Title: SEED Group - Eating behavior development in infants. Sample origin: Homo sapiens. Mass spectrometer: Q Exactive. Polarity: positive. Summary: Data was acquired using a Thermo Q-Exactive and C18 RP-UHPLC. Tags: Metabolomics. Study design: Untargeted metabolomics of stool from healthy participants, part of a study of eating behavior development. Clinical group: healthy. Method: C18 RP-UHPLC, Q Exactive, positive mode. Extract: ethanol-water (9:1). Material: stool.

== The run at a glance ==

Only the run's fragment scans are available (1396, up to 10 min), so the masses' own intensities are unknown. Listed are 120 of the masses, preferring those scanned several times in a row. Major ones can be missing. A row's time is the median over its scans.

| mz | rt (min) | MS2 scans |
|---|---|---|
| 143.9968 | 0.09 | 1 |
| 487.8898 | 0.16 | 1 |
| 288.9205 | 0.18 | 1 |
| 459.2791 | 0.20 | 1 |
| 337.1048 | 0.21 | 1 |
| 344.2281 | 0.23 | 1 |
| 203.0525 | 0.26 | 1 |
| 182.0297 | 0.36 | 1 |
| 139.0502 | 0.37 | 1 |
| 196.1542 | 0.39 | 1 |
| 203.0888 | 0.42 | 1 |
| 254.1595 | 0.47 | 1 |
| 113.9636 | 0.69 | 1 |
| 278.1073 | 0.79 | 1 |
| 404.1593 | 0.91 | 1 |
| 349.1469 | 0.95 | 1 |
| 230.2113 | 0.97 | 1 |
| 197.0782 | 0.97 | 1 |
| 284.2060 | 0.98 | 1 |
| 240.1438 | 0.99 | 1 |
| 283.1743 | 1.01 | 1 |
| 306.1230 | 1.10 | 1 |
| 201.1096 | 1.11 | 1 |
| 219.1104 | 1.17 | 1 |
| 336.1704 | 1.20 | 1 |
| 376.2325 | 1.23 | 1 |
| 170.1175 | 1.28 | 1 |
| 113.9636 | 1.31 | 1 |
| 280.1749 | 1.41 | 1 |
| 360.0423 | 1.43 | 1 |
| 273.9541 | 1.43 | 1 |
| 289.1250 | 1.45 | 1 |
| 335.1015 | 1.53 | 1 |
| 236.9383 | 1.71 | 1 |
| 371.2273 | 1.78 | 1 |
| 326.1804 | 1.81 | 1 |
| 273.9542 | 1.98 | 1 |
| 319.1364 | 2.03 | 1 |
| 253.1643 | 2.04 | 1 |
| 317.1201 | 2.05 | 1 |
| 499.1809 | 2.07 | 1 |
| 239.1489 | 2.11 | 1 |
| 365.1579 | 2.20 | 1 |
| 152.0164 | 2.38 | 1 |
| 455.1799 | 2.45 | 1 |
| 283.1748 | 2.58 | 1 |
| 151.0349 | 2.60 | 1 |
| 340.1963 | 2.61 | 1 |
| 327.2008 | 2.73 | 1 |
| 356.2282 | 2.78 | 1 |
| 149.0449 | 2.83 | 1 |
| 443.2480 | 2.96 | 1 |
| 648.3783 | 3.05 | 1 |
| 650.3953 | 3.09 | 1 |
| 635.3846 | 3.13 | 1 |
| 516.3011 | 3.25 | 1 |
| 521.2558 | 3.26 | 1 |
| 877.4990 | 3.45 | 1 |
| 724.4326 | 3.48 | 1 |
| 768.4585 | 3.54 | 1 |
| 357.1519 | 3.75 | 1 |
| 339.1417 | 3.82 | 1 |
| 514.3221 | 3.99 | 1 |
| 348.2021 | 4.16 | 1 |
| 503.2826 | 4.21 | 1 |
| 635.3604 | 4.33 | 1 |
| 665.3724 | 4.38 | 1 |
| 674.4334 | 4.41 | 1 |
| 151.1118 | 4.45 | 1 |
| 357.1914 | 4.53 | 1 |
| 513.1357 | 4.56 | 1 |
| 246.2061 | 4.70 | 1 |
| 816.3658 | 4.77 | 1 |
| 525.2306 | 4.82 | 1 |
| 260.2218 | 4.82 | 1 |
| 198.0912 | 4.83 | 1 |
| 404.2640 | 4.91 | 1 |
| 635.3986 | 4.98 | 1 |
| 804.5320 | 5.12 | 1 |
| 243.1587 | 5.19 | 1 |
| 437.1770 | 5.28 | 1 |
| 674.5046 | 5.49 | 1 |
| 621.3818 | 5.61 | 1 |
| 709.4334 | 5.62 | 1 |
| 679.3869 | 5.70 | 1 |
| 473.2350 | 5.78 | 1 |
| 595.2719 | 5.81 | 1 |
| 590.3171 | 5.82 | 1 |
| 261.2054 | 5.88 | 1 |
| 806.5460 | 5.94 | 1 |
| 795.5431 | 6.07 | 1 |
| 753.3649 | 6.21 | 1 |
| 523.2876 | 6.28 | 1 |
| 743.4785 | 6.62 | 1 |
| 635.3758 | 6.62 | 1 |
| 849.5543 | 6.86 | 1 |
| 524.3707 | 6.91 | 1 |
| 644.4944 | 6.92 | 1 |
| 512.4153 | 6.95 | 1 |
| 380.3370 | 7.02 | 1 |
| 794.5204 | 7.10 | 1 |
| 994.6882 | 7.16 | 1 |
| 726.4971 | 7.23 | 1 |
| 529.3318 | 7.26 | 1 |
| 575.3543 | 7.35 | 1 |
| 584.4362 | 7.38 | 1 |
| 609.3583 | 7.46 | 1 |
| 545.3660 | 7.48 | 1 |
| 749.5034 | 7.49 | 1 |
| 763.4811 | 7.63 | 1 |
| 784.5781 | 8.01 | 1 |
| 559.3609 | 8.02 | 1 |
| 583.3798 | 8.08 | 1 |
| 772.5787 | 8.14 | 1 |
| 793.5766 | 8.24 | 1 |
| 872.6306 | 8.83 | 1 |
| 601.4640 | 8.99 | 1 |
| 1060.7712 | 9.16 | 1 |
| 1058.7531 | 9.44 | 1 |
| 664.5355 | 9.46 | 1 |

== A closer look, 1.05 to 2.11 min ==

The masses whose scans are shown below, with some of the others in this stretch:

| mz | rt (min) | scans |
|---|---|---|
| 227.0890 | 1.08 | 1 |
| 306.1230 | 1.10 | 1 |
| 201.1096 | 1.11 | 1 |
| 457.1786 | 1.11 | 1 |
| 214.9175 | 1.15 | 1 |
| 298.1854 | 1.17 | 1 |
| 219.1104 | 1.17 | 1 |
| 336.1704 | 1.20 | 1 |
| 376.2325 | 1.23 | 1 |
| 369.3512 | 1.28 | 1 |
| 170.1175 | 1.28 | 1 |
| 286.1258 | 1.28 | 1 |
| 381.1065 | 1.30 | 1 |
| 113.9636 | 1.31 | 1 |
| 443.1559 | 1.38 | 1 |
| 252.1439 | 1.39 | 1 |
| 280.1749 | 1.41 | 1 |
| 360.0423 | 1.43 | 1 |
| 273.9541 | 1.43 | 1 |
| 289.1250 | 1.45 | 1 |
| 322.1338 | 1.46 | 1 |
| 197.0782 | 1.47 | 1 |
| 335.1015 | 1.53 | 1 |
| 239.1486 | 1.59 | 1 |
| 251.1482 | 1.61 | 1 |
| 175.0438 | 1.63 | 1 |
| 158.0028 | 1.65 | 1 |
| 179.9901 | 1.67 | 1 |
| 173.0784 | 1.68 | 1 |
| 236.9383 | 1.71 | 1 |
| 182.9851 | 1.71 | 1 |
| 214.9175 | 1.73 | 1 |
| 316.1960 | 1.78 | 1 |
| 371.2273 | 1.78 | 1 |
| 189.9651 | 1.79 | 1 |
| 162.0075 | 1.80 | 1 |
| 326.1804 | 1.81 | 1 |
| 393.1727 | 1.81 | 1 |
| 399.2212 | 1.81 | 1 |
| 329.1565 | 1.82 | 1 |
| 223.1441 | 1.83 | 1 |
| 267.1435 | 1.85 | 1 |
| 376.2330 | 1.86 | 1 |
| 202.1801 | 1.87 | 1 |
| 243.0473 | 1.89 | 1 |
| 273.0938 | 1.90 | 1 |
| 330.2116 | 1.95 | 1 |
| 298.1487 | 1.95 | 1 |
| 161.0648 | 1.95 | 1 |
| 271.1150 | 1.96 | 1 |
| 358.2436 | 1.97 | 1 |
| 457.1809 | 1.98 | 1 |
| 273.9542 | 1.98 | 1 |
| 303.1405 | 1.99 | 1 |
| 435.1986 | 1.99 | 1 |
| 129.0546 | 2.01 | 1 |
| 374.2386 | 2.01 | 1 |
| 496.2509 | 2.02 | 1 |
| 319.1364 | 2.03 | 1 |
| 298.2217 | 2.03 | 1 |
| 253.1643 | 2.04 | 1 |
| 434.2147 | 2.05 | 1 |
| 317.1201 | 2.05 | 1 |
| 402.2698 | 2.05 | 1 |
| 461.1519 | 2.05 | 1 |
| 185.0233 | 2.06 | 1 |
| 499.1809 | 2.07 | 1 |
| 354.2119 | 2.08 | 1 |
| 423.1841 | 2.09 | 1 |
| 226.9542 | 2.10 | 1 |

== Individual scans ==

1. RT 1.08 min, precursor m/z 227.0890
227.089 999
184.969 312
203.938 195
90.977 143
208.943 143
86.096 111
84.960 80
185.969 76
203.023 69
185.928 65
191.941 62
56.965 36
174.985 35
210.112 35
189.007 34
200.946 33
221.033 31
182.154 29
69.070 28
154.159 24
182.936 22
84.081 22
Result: Low-mass fragments fit 84.081 C5H10N+, 69.070 C5H9+.

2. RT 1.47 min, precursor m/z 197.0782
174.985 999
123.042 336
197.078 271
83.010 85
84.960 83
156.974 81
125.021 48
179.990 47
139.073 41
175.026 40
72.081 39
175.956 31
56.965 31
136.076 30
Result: Best ion formula, uncertain: C8H14NaO4+. This spectrum alone may not be enough to confirm it. Some main peaks are unassigned, so the spectrum may be mixed.

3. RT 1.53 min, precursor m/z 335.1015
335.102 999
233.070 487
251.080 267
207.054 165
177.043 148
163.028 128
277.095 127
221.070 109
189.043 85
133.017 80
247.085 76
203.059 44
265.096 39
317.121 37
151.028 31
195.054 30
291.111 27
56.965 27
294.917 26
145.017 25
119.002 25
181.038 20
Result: Likely metal adduct ion.

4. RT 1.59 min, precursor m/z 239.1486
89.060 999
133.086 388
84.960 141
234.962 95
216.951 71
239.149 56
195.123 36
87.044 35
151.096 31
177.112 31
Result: Likely pentaethylene glycol, OCCOCCOCCOCCOCCO (C10H22O6, [M+H]+).
Assigned peaks:
- 89.060 C4H9O2+ (*CCOCCO)
- 239.149 precursor
Chance of each structure for C10H22O6 [M+H]+:
- 87% pentaethylene glycol, OCCOCCOCCOCCOCCO
- 13% other

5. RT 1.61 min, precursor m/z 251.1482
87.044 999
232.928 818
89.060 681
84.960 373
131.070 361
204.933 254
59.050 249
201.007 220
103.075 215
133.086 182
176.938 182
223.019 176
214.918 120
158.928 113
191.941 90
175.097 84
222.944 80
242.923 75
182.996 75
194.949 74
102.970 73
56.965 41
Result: Ion C11H23O6+, likely [M+H]+ of C11H22O6; structure open.
Assigned peaks:
- 59.050 C3H7O+
- 87.044 C4H7O2+
- 89.060 C4H9O2+
- 103.075 C5H11O2+
- 131.070 C6H11O3+
- 175.097 C8H15O4+ (C3H8O2 lost)

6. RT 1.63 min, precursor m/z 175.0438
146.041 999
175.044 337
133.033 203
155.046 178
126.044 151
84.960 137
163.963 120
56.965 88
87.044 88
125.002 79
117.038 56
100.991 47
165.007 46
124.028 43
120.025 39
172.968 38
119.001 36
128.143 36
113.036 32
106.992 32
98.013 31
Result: Neutral losses: C2H2O to 133.033. Low-mass fragments fit 87.044 C4H7O2+.

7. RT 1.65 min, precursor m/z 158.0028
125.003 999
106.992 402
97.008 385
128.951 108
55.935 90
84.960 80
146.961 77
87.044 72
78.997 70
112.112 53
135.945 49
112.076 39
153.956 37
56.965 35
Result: Not annotated.

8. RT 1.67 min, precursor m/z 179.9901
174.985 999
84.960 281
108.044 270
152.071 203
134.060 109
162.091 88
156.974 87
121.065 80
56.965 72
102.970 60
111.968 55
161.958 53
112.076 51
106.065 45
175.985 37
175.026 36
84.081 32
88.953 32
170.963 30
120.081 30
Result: Unassigned.

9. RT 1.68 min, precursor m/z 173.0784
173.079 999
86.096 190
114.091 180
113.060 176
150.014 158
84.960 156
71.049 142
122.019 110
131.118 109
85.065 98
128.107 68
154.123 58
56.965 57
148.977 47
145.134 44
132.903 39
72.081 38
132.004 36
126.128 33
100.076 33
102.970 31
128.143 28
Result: Low-mass fragments fit 100.076 C5H10NO+.

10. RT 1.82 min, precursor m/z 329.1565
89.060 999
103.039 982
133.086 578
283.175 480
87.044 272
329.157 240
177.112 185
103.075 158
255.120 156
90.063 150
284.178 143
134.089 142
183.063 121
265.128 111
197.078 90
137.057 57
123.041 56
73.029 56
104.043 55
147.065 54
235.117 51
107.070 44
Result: Low-mass fragments fit 103.075 C5H11O2+, 103.039 C4H7O3+, 89.060 C4H9O2+, 87.044 C4H7O2+, 73.029 C3H5O2+. Commonly read as 89.060 (polyethylene glycol unit), though other structures fit.

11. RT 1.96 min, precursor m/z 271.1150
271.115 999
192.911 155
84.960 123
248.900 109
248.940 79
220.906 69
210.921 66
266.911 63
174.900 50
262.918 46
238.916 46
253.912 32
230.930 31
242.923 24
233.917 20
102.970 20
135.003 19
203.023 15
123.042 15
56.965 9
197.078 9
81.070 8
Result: Likely inorganic or metal-containing ion.

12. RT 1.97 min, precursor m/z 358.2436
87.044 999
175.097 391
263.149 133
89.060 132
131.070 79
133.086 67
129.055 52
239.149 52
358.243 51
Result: Best ion formula, uncertain: C15H36NO8+. Another ion of the same compound would help confirm this.
Assigned peaks:
- 87.044 C4H7O2+
- 89.060 C4H9O2+
- 129.055 C6H9O3+
- 131.070 C6H11O3+
- 175.097 C8H15O4+
- 239.149 C10H23O6+
- 263.149 C12H23O6+
- 358.243 precursor

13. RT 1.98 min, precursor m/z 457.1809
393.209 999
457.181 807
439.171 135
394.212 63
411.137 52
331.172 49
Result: Neutral losses: H2O to 439.171. Tentative formulas, best first: C22H34O6PS+ 0.11.

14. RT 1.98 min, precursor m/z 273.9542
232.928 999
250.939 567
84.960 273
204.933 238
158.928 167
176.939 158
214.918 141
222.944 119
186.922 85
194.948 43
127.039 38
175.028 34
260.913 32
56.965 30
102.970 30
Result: Likely inorganic or metal-containing ion.

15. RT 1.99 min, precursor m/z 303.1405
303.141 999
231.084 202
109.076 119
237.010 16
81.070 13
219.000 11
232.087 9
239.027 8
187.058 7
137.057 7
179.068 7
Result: Low-mass fragments fit 81.070 C6H9+.

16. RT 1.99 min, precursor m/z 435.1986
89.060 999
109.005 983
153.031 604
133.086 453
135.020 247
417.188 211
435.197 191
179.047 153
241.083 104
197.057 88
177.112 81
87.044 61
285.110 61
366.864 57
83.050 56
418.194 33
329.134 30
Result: Neutral losses: H2O to 417.188. Tentative formulas, best first: C21H32NaO8+ 0.71; C18H36KO9+ 0.18; C16H36O11P+ 0.10. Top candidate: [M+Na]+ of C21H32O8. Under C21H32NaO8+: fragments: 417.188 C21H30NaO7+, 285.110 C15H18NaO4+, 241.083 C13H14NaO3+, 197.057 C11H10NaO2+, 177.112 C8H17O4+, 153.031 C9H6NaO+, 89.060 C4H9O2+, 87.044 C4H7O2+, 83.050 C5H7O+.

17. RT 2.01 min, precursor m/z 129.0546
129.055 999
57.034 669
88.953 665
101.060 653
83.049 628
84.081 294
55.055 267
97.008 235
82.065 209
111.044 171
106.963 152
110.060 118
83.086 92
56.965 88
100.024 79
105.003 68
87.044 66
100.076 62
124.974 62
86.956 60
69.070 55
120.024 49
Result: Neutral losses: H2O to 111.044, CO to 101.060, CH2O2 to 83.049, C2H2O3 to 55.055. Low-mass fragments fit 111.044 C6H7O2+, 101.060 C5H9O2+, 87.044 C4H7O2+, 83.049 C5H7O+, 69.070 C5H9+, 57.034 C3H5O+, 55.055 C4H7+.

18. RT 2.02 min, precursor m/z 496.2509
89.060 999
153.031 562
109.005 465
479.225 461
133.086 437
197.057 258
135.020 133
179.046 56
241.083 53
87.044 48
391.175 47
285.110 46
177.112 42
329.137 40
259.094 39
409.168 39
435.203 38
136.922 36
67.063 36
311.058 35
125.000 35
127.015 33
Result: Ion C18H43NO12P+, likely [M+NH4]+ of C18H39O12P; structure open. A better scan would help confirm this.
Assigned peaks:
- 87.044 C4H7O2+
- 89.060 C4H9O2+
- 109.005 C2H6O3P+
- 135.020 C4H8O3P+
- 153.031 C4H10O4P+
- 177.112 C8H17O4+
- 179.046 C6H12O4P+
- 197.057 C6H14O5P+
- 241.083 C8H18O6P+
- 479.225 C18H40O12P+ (NH3 lost)
Chance of each structure for C18H39O12P [M+NH4]+:
- 13% O=P(O)(O)CCOCCOCCOCCOCCOCCOCCOCCOCCO (in silico)
- 87% other

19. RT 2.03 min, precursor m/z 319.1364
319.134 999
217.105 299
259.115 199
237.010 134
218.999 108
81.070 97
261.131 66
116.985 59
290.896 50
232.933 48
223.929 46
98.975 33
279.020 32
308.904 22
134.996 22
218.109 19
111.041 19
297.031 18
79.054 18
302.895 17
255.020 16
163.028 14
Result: Neutral losses: C2H4O2 to 259.115. Low-mass fragments fit 81.070 C6H9+, 79.054 C6H7+.

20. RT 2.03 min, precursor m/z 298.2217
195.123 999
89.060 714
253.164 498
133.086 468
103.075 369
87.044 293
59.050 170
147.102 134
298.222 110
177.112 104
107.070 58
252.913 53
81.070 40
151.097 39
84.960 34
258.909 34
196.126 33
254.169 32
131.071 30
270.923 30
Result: Best ion formula, uncertain: C13H32NO6+.
Assigned peaks:
- 59.050 C3H7O+
- 81.070 C6H9+
- 87.044 C4H7O2+
- 89.060 C4H9O2+
- 103.075 C5H11O2+
- 107.070 C4H11O3+
- 147.102 C7H15O3+
- 195.123 C8H19O5+
- 253.164 C11H25O6+ (C2H7N lost)
- 298.222 precursor

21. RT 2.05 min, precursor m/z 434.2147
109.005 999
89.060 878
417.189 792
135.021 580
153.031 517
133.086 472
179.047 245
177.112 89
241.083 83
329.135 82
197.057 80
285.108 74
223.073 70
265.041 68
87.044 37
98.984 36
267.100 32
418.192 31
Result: Ion C16H37NO10P+, likely [M+NH4]+ of C16H33O10P; structure open.
Assigned peaks:
- 89.060 C4H9O2+
- 109.005 C2H6O3P+
- 135.021 C4H8O3P+
- 153.031 C4H10O4P+
- 177.112 C8H17O4+
- 179.047 C6H12O4P+
- 197.057 C6H14O5P+
- 223.073 C8H16O5P+
- 241.083 C8H18O6P+
- 329.135 C12H26O8P+
- 417.189 C16H34O10P+ (NH3 lost)
Chance of each structure for C16H33O10P [M+NH4]+:
- 18% O=P1(O)CCOCCOCCOCCOCCOCCOCCOCCO1 (in silico)
- 82% other

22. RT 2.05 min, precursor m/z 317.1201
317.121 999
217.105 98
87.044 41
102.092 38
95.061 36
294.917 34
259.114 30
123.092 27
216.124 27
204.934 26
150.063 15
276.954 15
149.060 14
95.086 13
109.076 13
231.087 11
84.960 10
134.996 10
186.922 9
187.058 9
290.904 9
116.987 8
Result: Best ion formula, uncertain: C12H22NaO8+. A better scan would help confirm this.

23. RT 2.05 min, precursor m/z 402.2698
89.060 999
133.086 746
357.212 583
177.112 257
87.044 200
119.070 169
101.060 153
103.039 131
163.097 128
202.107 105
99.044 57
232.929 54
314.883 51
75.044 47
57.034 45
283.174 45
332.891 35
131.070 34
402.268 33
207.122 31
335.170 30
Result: Ion C17H40NO9+, likely [M+NH4]+ of C17H36O9; structure open.
Assigned peaks:
- 57.034 C3H5O+
- 75.044 C3H7O2+
- 87.044 C4H7O2+
- 89.060 C4H9O2+
- 99.044 C5H7O2+
- 101.060 C5H9O2+
- 103.039 C4H7O3+
- 119.070 C5H11O3+
- 163.097 C7H15O4+
- 177.112 C8H17O4+
- 202.107 C9H16NO4+
- 283.174 C12H27O7+
- 357.212 C15H33O9+ (C2H7N lost)
- 402.268 precursor

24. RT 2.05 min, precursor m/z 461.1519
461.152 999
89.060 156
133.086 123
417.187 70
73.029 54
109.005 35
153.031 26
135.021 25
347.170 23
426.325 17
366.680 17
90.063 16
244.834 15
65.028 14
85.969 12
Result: Comes out with scan 21, and together they fit one molecule, C16H33O10P, as [M+NH4]+ there and [M+2Na-H]+ here. Without that clue: Low-mass fragments fit 89.060 C4H9O2+, 73.029 C3H5O2+. Commonly read as 89.060 (polyethylene glycol unit), though other structures fit.

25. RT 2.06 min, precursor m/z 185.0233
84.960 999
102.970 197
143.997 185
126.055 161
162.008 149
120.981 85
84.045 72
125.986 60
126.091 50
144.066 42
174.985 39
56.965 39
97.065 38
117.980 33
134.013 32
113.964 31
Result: Likely calcium adduct ion: CaC5H9N2O3+.

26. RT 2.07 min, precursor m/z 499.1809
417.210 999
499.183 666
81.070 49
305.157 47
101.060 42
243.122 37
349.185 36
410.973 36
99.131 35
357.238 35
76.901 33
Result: Tentative formulas, best first: C24H35O7S2+ 0.08.

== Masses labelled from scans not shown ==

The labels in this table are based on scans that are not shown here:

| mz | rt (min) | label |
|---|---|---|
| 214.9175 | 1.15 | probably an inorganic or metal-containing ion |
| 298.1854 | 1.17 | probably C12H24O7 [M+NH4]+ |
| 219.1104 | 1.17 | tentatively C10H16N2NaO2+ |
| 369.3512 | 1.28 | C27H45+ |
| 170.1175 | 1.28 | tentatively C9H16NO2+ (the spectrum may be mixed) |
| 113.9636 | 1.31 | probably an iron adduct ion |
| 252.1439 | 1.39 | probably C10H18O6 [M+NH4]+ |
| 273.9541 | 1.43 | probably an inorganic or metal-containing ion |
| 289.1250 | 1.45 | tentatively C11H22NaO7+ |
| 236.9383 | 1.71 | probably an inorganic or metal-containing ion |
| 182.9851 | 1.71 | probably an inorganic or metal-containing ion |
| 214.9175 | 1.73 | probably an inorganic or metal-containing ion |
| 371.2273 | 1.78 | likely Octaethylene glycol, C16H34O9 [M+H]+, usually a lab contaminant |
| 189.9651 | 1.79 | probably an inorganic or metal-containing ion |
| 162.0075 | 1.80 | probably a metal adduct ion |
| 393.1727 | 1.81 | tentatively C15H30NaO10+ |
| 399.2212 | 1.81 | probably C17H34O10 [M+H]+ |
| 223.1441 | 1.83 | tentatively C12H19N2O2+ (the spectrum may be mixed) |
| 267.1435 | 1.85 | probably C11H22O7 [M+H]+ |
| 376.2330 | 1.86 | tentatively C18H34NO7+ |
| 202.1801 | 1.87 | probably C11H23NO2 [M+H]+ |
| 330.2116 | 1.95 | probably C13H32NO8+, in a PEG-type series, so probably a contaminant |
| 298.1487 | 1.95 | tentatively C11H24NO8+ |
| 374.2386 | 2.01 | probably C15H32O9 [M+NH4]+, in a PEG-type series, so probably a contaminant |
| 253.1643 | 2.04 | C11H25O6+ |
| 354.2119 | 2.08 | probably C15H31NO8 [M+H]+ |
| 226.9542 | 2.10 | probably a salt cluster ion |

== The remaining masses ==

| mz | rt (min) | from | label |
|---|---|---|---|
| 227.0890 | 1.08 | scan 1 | unassigned |
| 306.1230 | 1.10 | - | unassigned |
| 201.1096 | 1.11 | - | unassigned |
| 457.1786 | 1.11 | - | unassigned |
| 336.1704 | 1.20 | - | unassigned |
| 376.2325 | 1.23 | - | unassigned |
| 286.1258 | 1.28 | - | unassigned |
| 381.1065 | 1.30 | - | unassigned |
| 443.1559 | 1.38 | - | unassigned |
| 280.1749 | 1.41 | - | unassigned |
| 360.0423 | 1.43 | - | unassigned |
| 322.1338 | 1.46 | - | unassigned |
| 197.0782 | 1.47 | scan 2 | tentatively C8H14NaO4+ (the spectrum may be mixed) |
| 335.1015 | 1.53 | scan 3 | probably a metal adduct ion |
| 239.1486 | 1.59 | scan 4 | likely pentaethylene glycol, C10H22O6 [M+H]+, usually a lab contaminant |
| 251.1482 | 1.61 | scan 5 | probably C11H22O6 [M+H]+ |
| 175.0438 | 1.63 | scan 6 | unassigned |
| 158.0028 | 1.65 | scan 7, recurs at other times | unassigned (perhaps background, or a peak's tail) |
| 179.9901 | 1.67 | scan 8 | unassigned |
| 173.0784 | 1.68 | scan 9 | unassigned |
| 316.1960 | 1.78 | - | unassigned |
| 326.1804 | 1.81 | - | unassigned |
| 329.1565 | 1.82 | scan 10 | unassigned |
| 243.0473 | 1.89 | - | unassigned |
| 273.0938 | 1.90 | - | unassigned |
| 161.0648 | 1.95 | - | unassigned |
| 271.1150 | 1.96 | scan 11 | probably an inorganic or metal-containing ion |
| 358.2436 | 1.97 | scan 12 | tentatively C15H36NO8+ |
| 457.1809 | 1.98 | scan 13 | unassigned |
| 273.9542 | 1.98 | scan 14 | probably an inorganic or metal-containing ion |
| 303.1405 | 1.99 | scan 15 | unassigned |
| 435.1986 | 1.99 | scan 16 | unassigned |
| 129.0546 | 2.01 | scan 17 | unassigned |
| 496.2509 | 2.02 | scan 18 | probably C18H39O12P [M+NH4]+ |
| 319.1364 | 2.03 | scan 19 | unassigned |
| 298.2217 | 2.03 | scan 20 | tentatively C13H32NO6+ |
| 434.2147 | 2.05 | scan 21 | probably C16H33O10P [M+NH4]+ |
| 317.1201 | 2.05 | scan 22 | tentatively C12H22NaO8+ |
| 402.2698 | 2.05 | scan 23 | probably C17H36O9 [M+NH4]+ |
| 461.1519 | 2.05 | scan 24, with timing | probably [M+2Na-H]+ of the molecule that gives 434.2147 (C16H33O10P) |
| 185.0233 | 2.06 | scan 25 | probably a calcium adduct ion |
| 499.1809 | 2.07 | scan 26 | unassigned |
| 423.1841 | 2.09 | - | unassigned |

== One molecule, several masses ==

- At 2.05 min, 2 masses probably come from one molecule, C16H33O10P: 434.2147 [M+NH4]+ and 461.1519 [M+2Na-H]+.